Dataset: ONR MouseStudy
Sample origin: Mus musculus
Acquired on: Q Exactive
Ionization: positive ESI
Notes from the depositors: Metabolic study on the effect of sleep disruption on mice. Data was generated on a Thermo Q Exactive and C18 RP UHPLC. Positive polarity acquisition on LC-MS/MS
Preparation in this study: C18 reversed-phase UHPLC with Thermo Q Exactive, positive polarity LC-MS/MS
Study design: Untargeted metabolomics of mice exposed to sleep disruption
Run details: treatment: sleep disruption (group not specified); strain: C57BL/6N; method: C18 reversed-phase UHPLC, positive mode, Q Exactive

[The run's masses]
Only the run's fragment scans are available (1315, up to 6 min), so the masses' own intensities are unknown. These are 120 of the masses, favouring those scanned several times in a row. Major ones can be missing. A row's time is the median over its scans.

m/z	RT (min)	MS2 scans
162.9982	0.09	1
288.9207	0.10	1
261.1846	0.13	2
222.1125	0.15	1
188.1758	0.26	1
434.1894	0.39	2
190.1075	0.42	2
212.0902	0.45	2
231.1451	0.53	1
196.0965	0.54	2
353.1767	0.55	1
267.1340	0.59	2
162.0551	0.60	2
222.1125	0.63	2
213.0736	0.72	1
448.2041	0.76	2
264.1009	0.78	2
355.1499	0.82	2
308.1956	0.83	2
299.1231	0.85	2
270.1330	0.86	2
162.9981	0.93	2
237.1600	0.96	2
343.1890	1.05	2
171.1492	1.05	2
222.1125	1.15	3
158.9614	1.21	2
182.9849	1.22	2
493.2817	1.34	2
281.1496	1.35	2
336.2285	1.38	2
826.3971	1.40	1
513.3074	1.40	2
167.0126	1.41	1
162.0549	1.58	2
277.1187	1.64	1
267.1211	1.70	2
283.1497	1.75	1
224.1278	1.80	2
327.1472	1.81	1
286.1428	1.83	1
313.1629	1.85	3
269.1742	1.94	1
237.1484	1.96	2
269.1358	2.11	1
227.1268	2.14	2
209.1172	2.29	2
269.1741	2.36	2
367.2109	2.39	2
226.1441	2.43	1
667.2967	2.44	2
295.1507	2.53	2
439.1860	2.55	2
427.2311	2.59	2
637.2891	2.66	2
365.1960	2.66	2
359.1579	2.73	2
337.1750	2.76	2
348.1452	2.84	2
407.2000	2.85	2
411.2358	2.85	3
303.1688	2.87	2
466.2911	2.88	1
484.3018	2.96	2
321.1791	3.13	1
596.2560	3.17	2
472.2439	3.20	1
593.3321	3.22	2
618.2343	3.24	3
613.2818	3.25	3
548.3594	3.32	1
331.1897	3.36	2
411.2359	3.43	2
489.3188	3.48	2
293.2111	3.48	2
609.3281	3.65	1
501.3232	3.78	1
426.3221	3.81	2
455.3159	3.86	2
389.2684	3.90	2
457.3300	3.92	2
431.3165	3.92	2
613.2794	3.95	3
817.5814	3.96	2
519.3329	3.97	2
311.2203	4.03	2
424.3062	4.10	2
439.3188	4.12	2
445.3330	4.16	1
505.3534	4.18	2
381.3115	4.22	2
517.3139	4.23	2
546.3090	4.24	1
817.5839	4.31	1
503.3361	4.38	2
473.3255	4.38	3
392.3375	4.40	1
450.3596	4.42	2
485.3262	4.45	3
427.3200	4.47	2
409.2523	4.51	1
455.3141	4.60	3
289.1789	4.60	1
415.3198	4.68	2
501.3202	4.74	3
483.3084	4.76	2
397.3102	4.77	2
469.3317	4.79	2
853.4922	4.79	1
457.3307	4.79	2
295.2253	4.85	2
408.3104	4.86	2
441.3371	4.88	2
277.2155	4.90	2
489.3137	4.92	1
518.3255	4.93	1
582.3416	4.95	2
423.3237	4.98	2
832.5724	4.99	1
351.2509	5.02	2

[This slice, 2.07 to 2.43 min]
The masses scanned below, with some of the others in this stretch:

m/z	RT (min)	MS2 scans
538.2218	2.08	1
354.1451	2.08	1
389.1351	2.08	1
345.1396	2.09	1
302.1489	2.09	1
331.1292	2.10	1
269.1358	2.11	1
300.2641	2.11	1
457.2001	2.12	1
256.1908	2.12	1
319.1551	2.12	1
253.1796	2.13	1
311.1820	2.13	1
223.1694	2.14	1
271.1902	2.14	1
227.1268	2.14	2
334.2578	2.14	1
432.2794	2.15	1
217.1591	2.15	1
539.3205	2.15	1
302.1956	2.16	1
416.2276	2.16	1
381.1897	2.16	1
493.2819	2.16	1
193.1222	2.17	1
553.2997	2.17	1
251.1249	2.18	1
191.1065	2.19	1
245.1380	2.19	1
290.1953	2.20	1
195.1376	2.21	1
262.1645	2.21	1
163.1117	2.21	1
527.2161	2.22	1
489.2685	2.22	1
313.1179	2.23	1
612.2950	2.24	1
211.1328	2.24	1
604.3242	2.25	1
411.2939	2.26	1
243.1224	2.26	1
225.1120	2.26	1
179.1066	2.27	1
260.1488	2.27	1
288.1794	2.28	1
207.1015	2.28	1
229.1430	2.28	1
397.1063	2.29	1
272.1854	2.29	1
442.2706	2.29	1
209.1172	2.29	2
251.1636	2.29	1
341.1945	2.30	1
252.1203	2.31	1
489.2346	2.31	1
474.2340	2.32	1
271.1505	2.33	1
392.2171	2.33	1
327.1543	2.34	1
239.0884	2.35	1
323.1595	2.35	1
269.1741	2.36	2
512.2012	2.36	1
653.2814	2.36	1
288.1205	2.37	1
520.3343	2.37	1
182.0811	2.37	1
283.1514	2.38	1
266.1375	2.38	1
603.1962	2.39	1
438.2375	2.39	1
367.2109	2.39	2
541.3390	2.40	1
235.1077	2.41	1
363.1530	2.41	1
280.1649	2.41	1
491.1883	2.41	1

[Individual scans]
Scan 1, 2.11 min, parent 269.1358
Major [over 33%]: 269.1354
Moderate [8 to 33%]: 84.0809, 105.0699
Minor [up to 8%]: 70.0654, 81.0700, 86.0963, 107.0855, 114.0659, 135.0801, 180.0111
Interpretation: Low-mass fragments fit 114.0659 C4H8N3O+, 107.0855 C8H11+, 105.0699 C8H9+, 86.0963 C5H12N+, 84.0809 C5H10N+, 81.0700 C6H9+, 70.0654 C4H8N+. Often a marker: 86.0963 (leucine or isoleucine immonium), 84.0809 (lysine or pipecolate immonium), 70.0654 (proline immonium); isomers are possible. No confident formula. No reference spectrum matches.

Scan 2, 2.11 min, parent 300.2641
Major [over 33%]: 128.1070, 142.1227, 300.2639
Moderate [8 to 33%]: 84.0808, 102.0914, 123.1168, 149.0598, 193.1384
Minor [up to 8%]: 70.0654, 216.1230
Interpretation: Ion C16H34N3O2+; neutral C16H33N3O2, RDBE 2; structure open.
Fragment ions: m/z 300.2639 C16H34N3O2+ precursor; m/z 149.0598 C9H9O2+; m/z 142.1227 C8H16NO+ (loss of C8H18N2O); m/z 128.1070 C7H14NO+ (loss of C9H20N2O); m/z 123.1168 C9H15+ (loss of C7H19N3O2); m/z 102.0914 C5H12NO+ (loss of C11H22N2O); m/z 84.0808 C5H10N+; m/z 70.0654 C4H8N+

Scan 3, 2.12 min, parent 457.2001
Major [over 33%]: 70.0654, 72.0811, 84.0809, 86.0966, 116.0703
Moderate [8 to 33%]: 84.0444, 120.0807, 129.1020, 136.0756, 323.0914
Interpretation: Low-mass fragments fit 120.0807 C8H10N+, 116.0703 C5H10NO2+, 86.0966 C5H12N+, 84.0809 C5H10N+, 84.0444 C4H6NO+, 72.0811 C4H10N+, 70.0654 C4H8N+. Often a marker: 120.0807 (phenylalanine immonium), 86.0966 (leucine or isoleucine immonium), 84.0809 (lysine or pipecolate immonium); isomers are possible. Tentative formulas, best first: C21H33N2O7S+, score 0.25; C24H30ClN4O3+, score 0.16. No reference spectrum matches.

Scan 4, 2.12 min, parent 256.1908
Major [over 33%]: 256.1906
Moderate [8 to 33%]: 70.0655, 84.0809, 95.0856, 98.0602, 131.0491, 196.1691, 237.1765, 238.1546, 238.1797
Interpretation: Ion formula C14H26NO3+; adduct and structure open. Estimated probability 0.98.
Fragment ions: m/z 256.1906 C14H26NO3+ precursor; m/z 238.1797 C14H24NO2+ (loss of H2O); m/z 196.1691 C12H22NO+ (loss of C2H4O2); m/z 131.0491 C9H7O+; m/z 98.0602 C5H8NO+ (loss of C9H18O2); m/z 95.0856 C7H11+ (loss of C7H15NO3); m/z 84.0809 C5H10N+ (loss of C9H16O3); m/z 70.0655 C4H8N+ (loss of C10H18O3)

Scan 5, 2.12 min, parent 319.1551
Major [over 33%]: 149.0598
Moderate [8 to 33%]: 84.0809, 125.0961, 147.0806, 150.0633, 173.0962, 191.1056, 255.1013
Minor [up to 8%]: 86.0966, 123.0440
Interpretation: Mass differences fit C6H10O4 to 173.0962. Low-mass fragments fit 86.0966 C5H12N+, 84.0809 C5H10N+. No confident formula. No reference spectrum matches.

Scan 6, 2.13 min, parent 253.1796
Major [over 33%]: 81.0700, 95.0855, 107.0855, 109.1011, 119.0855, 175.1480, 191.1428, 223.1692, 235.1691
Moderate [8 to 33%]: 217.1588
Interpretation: Ion formula C15H25O3+; adduct and structure open. Estimated probability 1.00.
Fragment ions: m/z 235.1691 C15H23O2+ (loss of H2O); m/z 223.1692 C14H23O2+ (loss of CH2O); m/z 217.1588 C15H21O+ (loss of 2 H2O); m/z 191.1428 C13H19O+ (loss of C2H6O2); m/z 175.1480 C13H19+ (loss of C2H6O3); m/z 119.0855 C9H11+ (loss of C6H14O3); m/z 109.1011 C8H13+ (loss of C7H12O3); m/z 107.0855 C8H11+ (loss of C7H14O3); m/z 95.0855 C7H11+ (loss of C8H14O3); m/z 81.0700 C6H9+ (loss of C9H16O3)

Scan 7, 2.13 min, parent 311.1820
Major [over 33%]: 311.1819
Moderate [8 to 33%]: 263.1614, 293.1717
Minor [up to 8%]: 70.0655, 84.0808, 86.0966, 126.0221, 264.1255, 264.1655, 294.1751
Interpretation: Ion formula probably C15H28NaO5+. Estimated probability 0.58.
Fragment ions: m/z 311.1819 C15H28NaO5+ precursor; m/z 293.1717 C15H26NaO4+ (loss of H2O); m/z 263.1614 C14H24NaO3+ (loss of CH4O2)

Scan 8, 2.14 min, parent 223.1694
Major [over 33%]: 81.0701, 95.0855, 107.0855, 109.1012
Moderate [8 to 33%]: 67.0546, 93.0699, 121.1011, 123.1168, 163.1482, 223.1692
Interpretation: Ion formula C14H23O2+; adduct and structure open. Estimated probability 1.00.
Fragment ions: m/z 223.1692 C14H23O2+ precursor; m/z 163.1482 C12H19+ (loss of C2H4O2); m/z 123.1168 C9H15+ (loss of C5H8O2); m/z 109.1012 C8H13+ (loss of C6H10O2); m/z 107.0855 C8H11+ (loss of C6H12O2); m/z 95.0855 C7H11+ (loss of C7H12O2); m/z 93.0699 C7H9+ (loss of C7H14O2); m/z 81.0701 C6H9+ (loss of C8H14O2); m/z 67.0546 C5H7+ (loss of C9H16O2)

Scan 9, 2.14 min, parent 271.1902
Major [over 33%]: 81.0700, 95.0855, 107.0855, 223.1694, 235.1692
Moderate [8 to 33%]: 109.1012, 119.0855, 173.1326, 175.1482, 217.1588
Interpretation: Mass differences fit 2 H2O to 235.1692, 3 H2O to 217.1588. Low-mass fragments fit 109.1012 C8H13+, 107.0855 C8H11+, 95.0855 C7H11+, 81.0700 C6H9+. No confident formula. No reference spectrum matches.

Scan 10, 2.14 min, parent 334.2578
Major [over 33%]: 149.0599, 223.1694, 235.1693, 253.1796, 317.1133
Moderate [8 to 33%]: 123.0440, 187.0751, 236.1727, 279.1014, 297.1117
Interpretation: Ion formula probably C17H36NO5+. Estimated probability 0.54.
Fragment ions: m/z 253.1796 C15H25O3+; m/z 235.1693 C15H23O2+; m/z 223.1694 C14H23O2+; m/z 149.0599 C9H9O2+; m/z 123.0440 C7H7O2+

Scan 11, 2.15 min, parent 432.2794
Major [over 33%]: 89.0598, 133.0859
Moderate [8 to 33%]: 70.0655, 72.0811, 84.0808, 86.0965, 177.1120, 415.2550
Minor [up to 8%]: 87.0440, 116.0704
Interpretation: [M+NH4]+ of C18H38O10, probably Nonaethylene glycol, OCCOCCOCCOCCOCCOCCOCCOCCOCCO. Estimated probability 0.83.
Ranked candidates for C18H38O10 [M+NH4]+: Nonaethylene glycol, OCCOCCOCCOCCOCCOCCOCCOCCOCCO: 83%; none of these: 17%
Fragment ions: m/z 415.2550 C18H39O10+ (loss of NH3); m/z 177.1120 C8H17O4+; m/z 89.0598 C4H9O2+; m/z 87.0440 C4H7O2+

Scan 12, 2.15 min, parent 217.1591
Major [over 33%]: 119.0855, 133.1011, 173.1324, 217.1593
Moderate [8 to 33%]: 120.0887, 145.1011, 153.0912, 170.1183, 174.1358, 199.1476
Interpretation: Ion formula C15H21O+; adduct and structure open. Estimated probability 1.00.
Fragment ions: m/z 217.1593 C15H21O+ precursor; m/z 199.1476 C15H19+ (loss of H2O); m/z 173.1324 C13H17+ (loss of C2H4O); m/z 145.1011 C11H13+ (loss of C4H8O); m/z 119.0855 C9H11+ (loss of C6H10O)

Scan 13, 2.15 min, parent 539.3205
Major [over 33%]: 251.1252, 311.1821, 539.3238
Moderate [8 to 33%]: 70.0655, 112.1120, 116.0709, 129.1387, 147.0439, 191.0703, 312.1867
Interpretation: C30H43N4O5+; most likely C30H42N4O5 as [M+H]+. No structure assigned. This scan alone may not settle the call. Estimated probability 0.76.
Fragment ions: m/z 539.3238 C30H43N4O5+ precursor; m/z 311.1821 C15H25N3O4+•; m/z 251.1252 C12H17N3O3+•; m/z 191.0703 C11H11O3+; m/z 147.0439 C9H7O2+; m/z 129.1387 C7H17N2+; m/z 116.0709 C5H10NO2+; m/z 112.1120 C7H14N+; m/z 70.0655 C4H8N+

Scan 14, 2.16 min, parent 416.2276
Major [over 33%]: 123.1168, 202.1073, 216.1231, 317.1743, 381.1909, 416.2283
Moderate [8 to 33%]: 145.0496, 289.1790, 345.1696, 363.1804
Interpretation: Ion formula C20H34NO8+; adduct and structure open. Estimated probability 0.99.
Fragment ions: m/z 416.2283 C20H34NO8+ precursor; m/z 381.1909 C20H29O7+ (loss of H2O + NH3); m/z 363.1804 C20H27O6+ (loss of 2 H2O + NH3); m/z 345.1696 C20H25O5+; m/z 317.1743 C19H25O4+; m/z 289.1790 C18H25O3+; m/z 216.1231 C10H18NO4+; m/z 202.1073 C9H16NO4+; m/z 145.0496 C6H9O4+; m/z 123.1168 C9H15+

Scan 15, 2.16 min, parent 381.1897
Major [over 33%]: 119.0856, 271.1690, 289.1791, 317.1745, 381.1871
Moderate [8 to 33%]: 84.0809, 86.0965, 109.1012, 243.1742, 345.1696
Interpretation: Mass differences fit 2 H2O to 345.1696, CH2O2 + H2O to 317.1745. Low-mass fragments fit 119.0856 C9H11+, 109.1012 C8H13+, 86.0965 C5H12N+, 84.0809 C5H10N+. Often a marker: 86.0965 (leucine or isoleucine immonium), 84.0809 (lysine or pipecolate immonium); isomers are possible. No confident formula. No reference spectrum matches.

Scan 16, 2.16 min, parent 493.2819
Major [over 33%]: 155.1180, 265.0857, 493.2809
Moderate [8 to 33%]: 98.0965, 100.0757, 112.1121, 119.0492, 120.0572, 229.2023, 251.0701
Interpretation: [M+H]+ of C28H36N4O4; a weak lead is O=C1C2c3cc(ccc3OC2c2ccc(O)cc2)C2CC(O)=NCCCN1CCCCNCCCN2 or something close to it. Estimated probability 0.51.
Ranked candidates for C28H36N4O4 [M+H]+: O=C1C2c3cc(ccc3OC2c2ccc(O)cc2)C2CC(O)=NCCCN1CCCCNCCCN2: 35%; O=C1CC2NCCCNCCCCN(CCCN1)C(=O)C=Cc1ccc(O)c(c1)Oc1ccc2cc1: 12%; O=C1CC2NCCCNCCCCN(CCCN1)C(=O)C1c3c(cccc32)OC1c1ccc(O)cc1: 11%; O=C1CC2NCCCCNCCCN(CCCN1)C(=O)C1c3cc2ccc3OC1c1ccc(O)cc1: 6%; none of these: 36%
Fragment ions: m/z 493.2809 C28H37N4O4+ precursor; m/z 265.0857 C17H13O3+; m/z 251.0701 C16H11O3+; m/z 229.2023 C11H25N4O+; m/z 155.1180 C8H15N2O+; m/z 120.0572 C8H8O+•; m/z 119.0492 C8H7O+; m/z 112.1121 C7H14N+; m/z 100.0757 C5H10NO+; m/z 98.0965 C6H12N+

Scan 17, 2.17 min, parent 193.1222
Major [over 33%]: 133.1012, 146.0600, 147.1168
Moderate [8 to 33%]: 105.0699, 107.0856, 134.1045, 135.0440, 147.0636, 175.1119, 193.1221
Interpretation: Ion formula C12H17O2+; adduct and structure open. Estimated probability 0.99.
Fragment ions: m/z 193.1221 C12H17O2+ precursor; m/z 175.1119 C12H15O+ (loss of H2O); m/z 147.1168 C11H15+ (loss of CH2O2); m/z 135.0440 C8H7O2+ (loss of C4H10); m/z 107.0856 C8H11+ (loss of C4H6O2); m/z 105.0699 C8H9+ (loss of C4H8O2)

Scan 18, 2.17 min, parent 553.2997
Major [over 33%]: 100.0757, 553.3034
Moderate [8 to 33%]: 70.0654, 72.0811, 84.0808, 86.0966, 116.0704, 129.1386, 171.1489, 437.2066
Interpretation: Low-mass fragments fit 129.1386 C7H17N2+, 116.0704 C5H10NO2+, 86.0966 C5H12N+, 84.0808 C5H10N+, 72.0811 C4H10N+, 70.0654 C4H8N+. Often a marker: 70.0654 (proline immonium); isomers are possible. No confident formula. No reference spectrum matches.

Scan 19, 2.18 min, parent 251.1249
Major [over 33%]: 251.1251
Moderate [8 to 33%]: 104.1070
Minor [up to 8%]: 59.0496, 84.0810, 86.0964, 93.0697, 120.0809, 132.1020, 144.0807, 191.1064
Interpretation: Low-mass fragments fit 144.0807 C10H10N+, 120.0809 C8H10N+, 104.1070 C5H14NO+, 93.0697 C7H9+, 86.0964 C5H12N+, 84.0810 C5H10N+, 59.0496 C3H7O+. Often a marker: 120.0809 (phenylalanine immonium), 104.1070 (choline), 86.0964 (leucine or isoleucine immonium); isomers are possible. No confident formula. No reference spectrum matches.

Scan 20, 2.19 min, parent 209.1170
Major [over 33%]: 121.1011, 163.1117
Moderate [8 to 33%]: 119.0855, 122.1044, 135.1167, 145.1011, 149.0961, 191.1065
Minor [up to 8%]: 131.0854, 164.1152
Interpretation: Ion formula C12H17O3+; adduct and structure open. Estimated probability 1.00.
Fragment ions: m/z 191.1065 C12H15O2+ (loss of H2O); m/z 163.1117 C11H15O+ (loss of CH2O2); m/z 149.0961 C10H13O+ (loss of C2H4O2); m/z 145.1011 C11H13+ (loss of CH2O2 + H2O); m/z 135.1167 C10H15+ (loss of C2H2O3); m/z 131.0854 C10H11+ (loss of C2H6O3); m/z 119.0855 C9H11+ (loss of C3H6O3)

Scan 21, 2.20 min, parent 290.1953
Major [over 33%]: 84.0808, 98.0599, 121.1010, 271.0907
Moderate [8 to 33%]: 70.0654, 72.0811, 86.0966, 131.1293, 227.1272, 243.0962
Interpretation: Ion formula probably C14H28NO5+. Another ion of the same compound would help confirm this. Estimated probability 0.66.
Fragment ions: m/z 227.1272 C12H19O4+; m/z 98.0599 C5H8NO+ (loss of C9H20O4); m/z 86.0966 C5H12N+; m/z 84.0808 C5H10N+; m/z 72.0811 C4H10N+; m/z 70.0654 C4H8N+

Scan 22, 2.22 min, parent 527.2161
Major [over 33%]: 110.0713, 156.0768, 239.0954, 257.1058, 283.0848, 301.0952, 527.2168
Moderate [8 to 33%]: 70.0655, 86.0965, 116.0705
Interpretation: Low-mass fragments fit 116.0705 C5H10NO2+, 86.0965 C5H12N+, 70.0655 C4H8N+. Often a marker: 70.0655 (proline immonium); isomers are possible. Tentative formulas, best first: C23H35N4O8S+, score 0.15. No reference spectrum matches.

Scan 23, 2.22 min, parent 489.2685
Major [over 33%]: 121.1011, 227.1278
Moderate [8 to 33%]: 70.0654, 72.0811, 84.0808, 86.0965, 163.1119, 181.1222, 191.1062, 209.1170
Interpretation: Low-mass fragments fit 86.0965 C5H12N+, 84.0808 C5H10N+, 72.0811 C4H10N+, 70.0654 C4H8N+. Often a marker: 86.0965 (leucine or isoleucine immonium), 84.0808 (lysine or pipecolate immonium), 70.0654 (proline immonium); isomers are possible. No confident formula. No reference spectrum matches.

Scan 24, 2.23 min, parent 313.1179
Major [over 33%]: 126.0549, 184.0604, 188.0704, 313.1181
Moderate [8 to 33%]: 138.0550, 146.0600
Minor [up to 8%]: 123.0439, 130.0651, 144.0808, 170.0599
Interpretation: Tentatively Calipyridone C, Cc1cc(O)cc(=O)n1C(Cc1c[nH]c2ccccc12)C(=O)O (C17H16N2O4, [M+H]+). Estimated probability 0.51.
Ranked candidates for C17H16N2O4 [M+H]+: Calipyridone C, Cc1cc(O)cc(=O)n1C(Cc1c[nH]c2ccccc12)C(=O)O: 51%; 2-(2,6-dihydroxyanilino)-3-(1H-indol-3-yl)propanoic acid, O=C(O)C(Cc1c[nH]c2ccccc12)Nc1c(O)cccc1O: 3%; none of these: 46%
Fragment ions: m/z 313.1181 C17H17N2O4+ precursor; m/z 188.0704 C11H10NO2+ (loss of C6H7NO2); m/z 184.0604 C8H10NO4+ (loss of C9H7N); m/z 170.0599 C11H8NO+ (loss of C6H9NO3); m/z 146.0600 C9H8NO+ (loss of C8H9NO3); m/z 144.0808 C10H10N+ (loss of C7H7NO4); m/z 138.0550 C7H8NO2+ (loss of C10H9NO2); m/z 130.0651 C9H8N+ (loss of C8H9NO4); m/z 126.0549 C6H8NO2+ (loss of C11H9NO2); m/z 123.0439 C7H7O2+ (loss of C10H10N2O2)

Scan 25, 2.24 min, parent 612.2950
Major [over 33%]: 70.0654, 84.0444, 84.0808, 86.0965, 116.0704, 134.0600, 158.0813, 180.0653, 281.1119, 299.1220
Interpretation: Low-mass fragments fit 116.0704 C5H10NO2+, 86.0965 C5H12N+, 84.0808 C5H10N+, 84.0444 C4H6NO+, 70.0654 C4H8N+. Often a marker: 86.0965 (leucine or isoleucine immonium), 84.0808 (lysine or pipecolate immonium), 84.0444 (glutamate or glutamine fragment); isomers are possible. No confident formula. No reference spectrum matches.

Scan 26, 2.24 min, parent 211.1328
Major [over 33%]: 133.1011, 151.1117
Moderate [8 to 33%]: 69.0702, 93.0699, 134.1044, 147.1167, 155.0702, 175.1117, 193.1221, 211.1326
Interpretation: Jasmonic acid, C12H18O3, [M+H]+, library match (level 2). SMILES CCC=CCC1C(=O)CCC1CC(=O)O.
Fragment ions: m/z 211.1326 C12H19O3+ precursor; m/z 193.1221 C12H17O2+ (loss of H2O); m/z 175.1117 C12H15O+ (loss of 2 H2O); m/z 155.0702 C8H11O3+ (loss of C4H8); m/z 151.1117 C10H15O+ (loss of C2H4O2); m/z 147.1167 C11H15+ (loss of CH2O2 + H2O); m/z 93.0699 C7H9+ (loss of C5H10O3); m/z 69.0702 C5H9+ (loss of C7H10O3)

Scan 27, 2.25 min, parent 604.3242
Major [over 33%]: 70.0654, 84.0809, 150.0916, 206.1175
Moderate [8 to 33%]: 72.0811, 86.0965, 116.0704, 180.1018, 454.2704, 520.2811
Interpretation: Ion formula probably C31H46N3O9+. Estimated probability 0.59.
Ranked candidates for C31H45N3O9 [M+H]+: O=C(CCc1ccc(O)cc1)NCCCN(CCCCNCC(=O)C(O)C(O)C(O)CO)C(=O)CCc1ccc(O)cc1 (in silico): 14%; none of these: 86%
Fragment ions: m/z 520.2811 C30H38N3O5+; m/z 454.2704 C26H36N3O4+ (loss of C5H10O5); m/z 206.1175 C12H16NO2+; m/z 180.1018 C10H14NO2+; m/z 150.0916 C9H12NO+; m/z 116.0704 C5H10NO2+; m/z 86.0965 C5H12N+; m/z 84.0809 C5H10N+; m/z 72.0811 C4H10N+; m/z 70.0654 C4H8N+

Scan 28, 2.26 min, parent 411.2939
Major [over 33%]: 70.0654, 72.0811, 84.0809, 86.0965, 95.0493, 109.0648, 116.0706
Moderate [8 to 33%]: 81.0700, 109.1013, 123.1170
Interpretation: Low-mass fragments fit 123.1170 C9H15+, 116.0706 C5H10NO2+, 109.1013 C8H13+, 86.0965 C5H12N+, 84.0809 C5H10N+, 81.0700 C6H9+, 72.0811 C4H10N+, 70.0654 C4H8N+. Often a marker: 84.0809 (lysine or pipecolate immonium), 70.0654 (proline immonium); isomers are possible. No confident formula. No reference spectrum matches.

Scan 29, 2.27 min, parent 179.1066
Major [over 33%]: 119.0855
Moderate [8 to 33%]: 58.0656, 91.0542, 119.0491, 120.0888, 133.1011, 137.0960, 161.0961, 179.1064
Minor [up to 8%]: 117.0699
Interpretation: C11H15O2+; most likely C11H14O2 as [M+H]+. No structure assigned. Estimated probability 0.77.
Fragment ions: m/z 179.1064 C11H15O2+ precursor; m/z 161.0961 C11H13O+ (loss of H2O); m/z 137.0960 C9H13O+ (loss of C2H2O); m/z 119.0855 C9H11+ (loss of C2H4O2); m/z 119.0491 C8H7O+ (loss of C3H8O); m/z 117.0699 C9H9+ (loss of C2H6O2); m/z 91.0542 C7H7+ (loss of C4H8O2)

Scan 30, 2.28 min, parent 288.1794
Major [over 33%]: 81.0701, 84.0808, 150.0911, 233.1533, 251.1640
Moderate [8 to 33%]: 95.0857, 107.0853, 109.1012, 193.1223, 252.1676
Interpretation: Ion formula probably C14H26NO5+. Estimated probability 0.78.
Fragment ions: m/z 193.1223 C12H17O2+; m/z 150.0911 C9H12NO+; m/z 109.1012 C8H13+ (loss of C6H13NO5); m/z 107.0853 C8H11+ (loss of C6H15NO5); m/z 95.0857 C7H11+ (loss of C7H15NO5); m/z 81.0701 C6H9+

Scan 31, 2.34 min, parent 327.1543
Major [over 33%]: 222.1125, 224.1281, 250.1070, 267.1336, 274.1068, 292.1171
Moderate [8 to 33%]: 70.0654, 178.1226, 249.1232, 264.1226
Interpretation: Ion formula probably C15H23N2O6+. Estimated probability 0.52.
Fragment ions: m/z 292.1171 C15H18NO5+ (loss of H2O + NH3); m/z 274.1068 C15H16NO4+ (loss of 2 H2O + NH3); m/z 267.1336 C13H19N2O4+ (loss of C2H4O2); m/z 264.1226 C14H18NO4+ (loss of CH5NO2); m/z 250.1070 C13H16NO4+ (loss of C2H7NO2); m/z 249.1232 C13H17N2O3+ (loss of C2H6O3); m/z 224.1281 C12H18NO3+ (loss of C3H5NO3); m/z 222.1125 C12H16NO3+ (loss of C3H7NO3); m/z 178.1226 C11H16NO+ (loss of C4H7NO5); m/z 70.0654 C4H8N+

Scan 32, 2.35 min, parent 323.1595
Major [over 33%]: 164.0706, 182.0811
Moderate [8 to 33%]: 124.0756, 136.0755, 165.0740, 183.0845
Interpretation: Ion formula probably C16H23N2O5+. Estimated probability 0.51.
Fragment ions: m/z 182.0811 C9H12NO3+ (loss of C7H11NO2); m/z 164.0706 C9H10NO2+ (loss of C7H13NO3); m/z 136.0755 C8H10NO+ (loss of C8H13NO4); m/z 124.0756 C7H10NO+ (loss of C9H13NO4)

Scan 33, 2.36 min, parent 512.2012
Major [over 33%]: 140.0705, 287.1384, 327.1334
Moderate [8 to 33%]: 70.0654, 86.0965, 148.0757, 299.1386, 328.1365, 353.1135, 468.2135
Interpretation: Ion formula probably C26H30N3O8+. Estimated probability 0.75.
Fragment ions: m/z 468.2135 C25H30N3O6+ (loss of CO2); m/z 353.1135 C19H17N2O5+ (loss of C7H13NO3); m/z 327.1334 C18H19N2O4+ (loss of C8H11NO4); m/z 299.1386 C17H19N2O3+; m/z 287.1384 C16H19N2O3+; m/z 148.0757 C9H10NO+; m/z 140.0705 C7H10NO2+; m/z 86.0965 C5H12N+; m/z 70.0654 C4H8N+

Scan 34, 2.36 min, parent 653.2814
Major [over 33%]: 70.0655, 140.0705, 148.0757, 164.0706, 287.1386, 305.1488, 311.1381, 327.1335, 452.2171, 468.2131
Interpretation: Low-mass fragments fit 70.0655 C4H8N+. Often a marker: 70.0655 (proline immonium); isomers are possible. No confident formula. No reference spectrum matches.

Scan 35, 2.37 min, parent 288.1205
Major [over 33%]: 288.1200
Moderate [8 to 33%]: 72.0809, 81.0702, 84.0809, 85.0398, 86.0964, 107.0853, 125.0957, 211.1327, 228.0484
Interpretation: C14H19NNaO4+; most likely C14H19NO4 as [M+Na]+. No structure assigned. Another ion of the same compound would help confirm this. Estimated probability 0.88.
Fragment ions: m/z 288.1200 C14H19NNaO4+ precursor; m/z 211.1327 C12H19O3+ (loss of C2NNaO); m/z 125.0957 C8H13O+ (loss of C6H6NNaO3); m/z 107.0853 C8H11+ (loss of C6H8NNaO4); m/z 86.0964 C5H12N+; m/z 84.0809 C5H10N+; m/z 81.0702 C6H9+; m/z 72.0809 C4H10N+

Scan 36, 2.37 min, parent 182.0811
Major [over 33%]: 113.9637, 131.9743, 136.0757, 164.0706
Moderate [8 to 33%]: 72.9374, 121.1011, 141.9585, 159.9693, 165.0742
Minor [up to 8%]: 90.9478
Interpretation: C9H12NO3+; most likely C9H11NO3 as [M+H]+. No structure assigned. Some main peaks are unassigned, so the spectrum may be mixed.

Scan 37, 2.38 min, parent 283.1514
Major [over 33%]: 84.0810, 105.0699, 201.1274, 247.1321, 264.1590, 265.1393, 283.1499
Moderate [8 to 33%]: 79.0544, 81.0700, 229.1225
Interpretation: Low-mass fragments fit 105.0699 C8H9+, 84.0810 C5H10N+, 81.0700 C6H9+, 79.0544 C6H7+. Often a marker: 84.0810 (lysine or pipecolate immonium); isomers are possible. No confident formula. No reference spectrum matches.

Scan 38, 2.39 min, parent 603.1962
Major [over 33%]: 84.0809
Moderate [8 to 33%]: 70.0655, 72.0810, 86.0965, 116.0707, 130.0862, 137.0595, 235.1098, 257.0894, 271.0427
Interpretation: Low-mass fragments fit 116.0707 C5H10NO2+, 86.0965 C5H12N+, 84.0809 C5H10N+, 72.0810 C4H10N+, 70.0655 C4H8N+. Often a marker: 86.0965 (leucine or isoleucine immonium), 84.0809 (lysine or pipecolate immonium), 70.0655 (proline immonium); isomers are possible. No confident formula. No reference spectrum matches.

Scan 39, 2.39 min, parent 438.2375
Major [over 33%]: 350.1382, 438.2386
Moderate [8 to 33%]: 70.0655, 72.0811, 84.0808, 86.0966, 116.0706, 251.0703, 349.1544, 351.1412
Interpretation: C25H32N3O4+; most likely C25H31N3O4 as [M+H]+. No structure assigned. This scan alone may not settle the call. Estimated probability 0.90.
Ranked candidates for C25H31N3O4 [M+H]+: Lunarine, O=C1CCC23C=CC(=O)NCCCCNCCCNC(=O)C=Cc4ccc(c2c4)OC3C1: 17%; Dicoumaroyl Spermidine, O=C(C=Cc1ccc(O)cc1)NCCCCNCCCNC(=O)C=Cc1ccc(O)cc1: 13%; O=C1CCC23C=CC(=O)NCCCNCCCCNC(=O)C=Cc4ccc(c2c4)OC3C1: 3%; none of these: 67%
Fragment ions: m/z 438.2386 C25H32N3O4+ precursor; m/z 350.1382 C21H20NO4+ (loss of C4H12N2); m/z 349.1544 C21H21N2O3+ (loss of C4H11NO); m/z 251.0703 C16H11O3+ (loss of C9H21N3O); m/z 116.0706 C5H10NO2+; m/z 86.0966 C5H12N+; m/z 84.0808 C5H10N+; m/z 72.0811 C4H10N+; m/z 70.0655 C4H8N+

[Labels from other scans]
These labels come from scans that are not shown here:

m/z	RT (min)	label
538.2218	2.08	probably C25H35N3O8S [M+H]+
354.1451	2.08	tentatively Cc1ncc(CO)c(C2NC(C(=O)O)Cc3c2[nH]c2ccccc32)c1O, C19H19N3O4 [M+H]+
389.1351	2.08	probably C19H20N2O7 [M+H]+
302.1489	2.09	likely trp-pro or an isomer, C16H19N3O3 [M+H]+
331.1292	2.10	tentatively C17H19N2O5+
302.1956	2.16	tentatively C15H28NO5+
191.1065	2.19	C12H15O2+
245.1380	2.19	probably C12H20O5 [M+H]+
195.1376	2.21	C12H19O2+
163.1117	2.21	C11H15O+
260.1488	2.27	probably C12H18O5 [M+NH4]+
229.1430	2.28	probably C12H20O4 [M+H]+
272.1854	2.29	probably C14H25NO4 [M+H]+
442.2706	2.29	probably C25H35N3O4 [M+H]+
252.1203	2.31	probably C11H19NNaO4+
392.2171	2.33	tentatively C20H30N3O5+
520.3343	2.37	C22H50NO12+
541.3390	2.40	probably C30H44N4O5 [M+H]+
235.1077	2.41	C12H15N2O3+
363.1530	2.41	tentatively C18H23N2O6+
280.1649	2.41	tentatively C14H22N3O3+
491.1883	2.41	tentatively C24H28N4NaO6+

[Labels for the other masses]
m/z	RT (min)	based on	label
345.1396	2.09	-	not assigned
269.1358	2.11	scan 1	not assigned
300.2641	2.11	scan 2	C16H34N3O2+
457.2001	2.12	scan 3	not assigned
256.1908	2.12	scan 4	C14H26NO3+
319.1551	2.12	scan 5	not assigned
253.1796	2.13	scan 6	C15H25O3+
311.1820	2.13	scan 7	tentatively C15H28NaO5+
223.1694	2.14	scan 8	C14H23O2+
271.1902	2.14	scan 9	not assigned
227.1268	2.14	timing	probably [M+H-H2O]+ of the molecule that gives 245.1380 (C12H20O5)
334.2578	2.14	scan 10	tentatively C17H36NO5+
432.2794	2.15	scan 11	likely Nonaethylene glycol, C18H38O10 [M+NH4]+, usually a lab contaminant
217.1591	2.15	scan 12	C15H21O+
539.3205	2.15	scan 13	probably C30H42N4O5 [M+H]+
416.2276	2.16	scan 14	C20H34NO8+
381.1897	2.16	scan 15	not assigned
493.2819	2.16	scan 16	tentatively O=C1C2c3cc(ccc3OC2c2ccc(O)cc2)C2CC(O)=NCCCN1CCCCNCCCN2 or an isomer, C28H36N4O4 [M+H]+
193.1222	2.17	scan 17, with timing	probably [M+H-H2O]+ of the molecule that gives 211.1328 (putatively Jasmonic acid)
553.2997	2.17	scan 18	not assigned
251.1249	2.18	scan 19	not assigned
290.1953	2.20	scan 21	tentatively C14H28NO5+
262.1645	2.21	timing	probably [M+NH4]+ of the molecule that gives 245.1380 (C12H20O5)
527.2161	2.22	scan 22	not assigned
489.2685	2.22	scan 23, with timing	probably [2M+H]+ of the molecule that gives 245.1380 (C12H20O5)
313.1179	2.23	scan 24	tentatively Calipyridone C, C17H16N2O4 [M+H]+
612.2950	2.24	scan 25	not assigned
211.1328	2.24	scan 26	putatively Jasmonic acid, C12H18O3 [M+H]+
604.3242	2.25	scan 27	tentatively C31H46N3O9+
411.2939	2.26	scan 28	not assigned
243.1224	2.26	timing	probably [M+H]+ of the molecule that gives 260.1488 (C12H18O5)
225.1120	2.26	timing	probably [M+H-H2O]+ of the molecule that gives 260.1488 (C12H18O5)
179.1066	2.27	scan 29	probably C11H14O2 [M+H]+
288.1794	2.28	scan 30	tentatively C14H26NO5+
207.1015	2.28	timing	probably [M+H-2H2O]+ of the molecule that gives 260.1488 (C12H18O5)
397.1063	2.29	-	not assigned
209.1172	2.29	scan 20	C12H17O3+
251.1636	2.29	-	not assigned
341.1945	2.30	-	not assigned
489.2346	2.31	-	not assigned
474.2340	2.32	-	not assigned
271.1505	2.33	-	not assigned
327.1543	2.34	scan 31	tentatively C15H23N2O6+
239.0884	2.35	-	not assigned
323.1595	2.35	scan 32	tentatively C16H23N2O5+
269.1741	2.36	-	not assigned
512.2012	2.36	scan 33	tentatively C26H30N3O8+
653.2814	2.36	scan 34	not assigned
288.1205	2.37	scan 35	probably C14H19NO4 [M+Na]+
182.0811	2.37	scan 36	probably C9H11NO3 [M+H]+ (the spectrum may be mixed)
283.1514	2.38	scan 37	not assigned
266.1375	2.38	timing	probably [M+H]+ of the molecule that gives 288.1205 (C14H19NO4)
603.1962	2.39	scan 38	not assigned
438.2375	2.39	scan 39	probably C25H31N3O4 [M+H]+
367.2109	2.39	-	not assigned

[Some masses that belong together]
- At 2.19 min, 4 masses probably come from one molecule, C12H20O5: 245.1380 [M+H]+, 262.1645 [M+NH4]+, 227.1268 [M+H-H2O]+ and 489.2685 [2M+H]+.
- At 2.24 min, 2 masses probably come from one molecule, putatively Jasmonic acid (C12H18O3): 211.1328 [M+H]+ and 193.1222 [M+H-H2O]+.
- At 2.27 min, 4 masses probably come from one molecule, C12H18O5: 260.1488 [M+NH4]+, 243.1224 [M+H]+, 225.1120 [M+H-H2O]+ and 207.1015 [M+H-2H2O]+.
- At 2.37 min, 2 masses probably come from one molecule, C14H19NO4: 288.1205 [M+Na]+ and 266.1375 [M+H]+.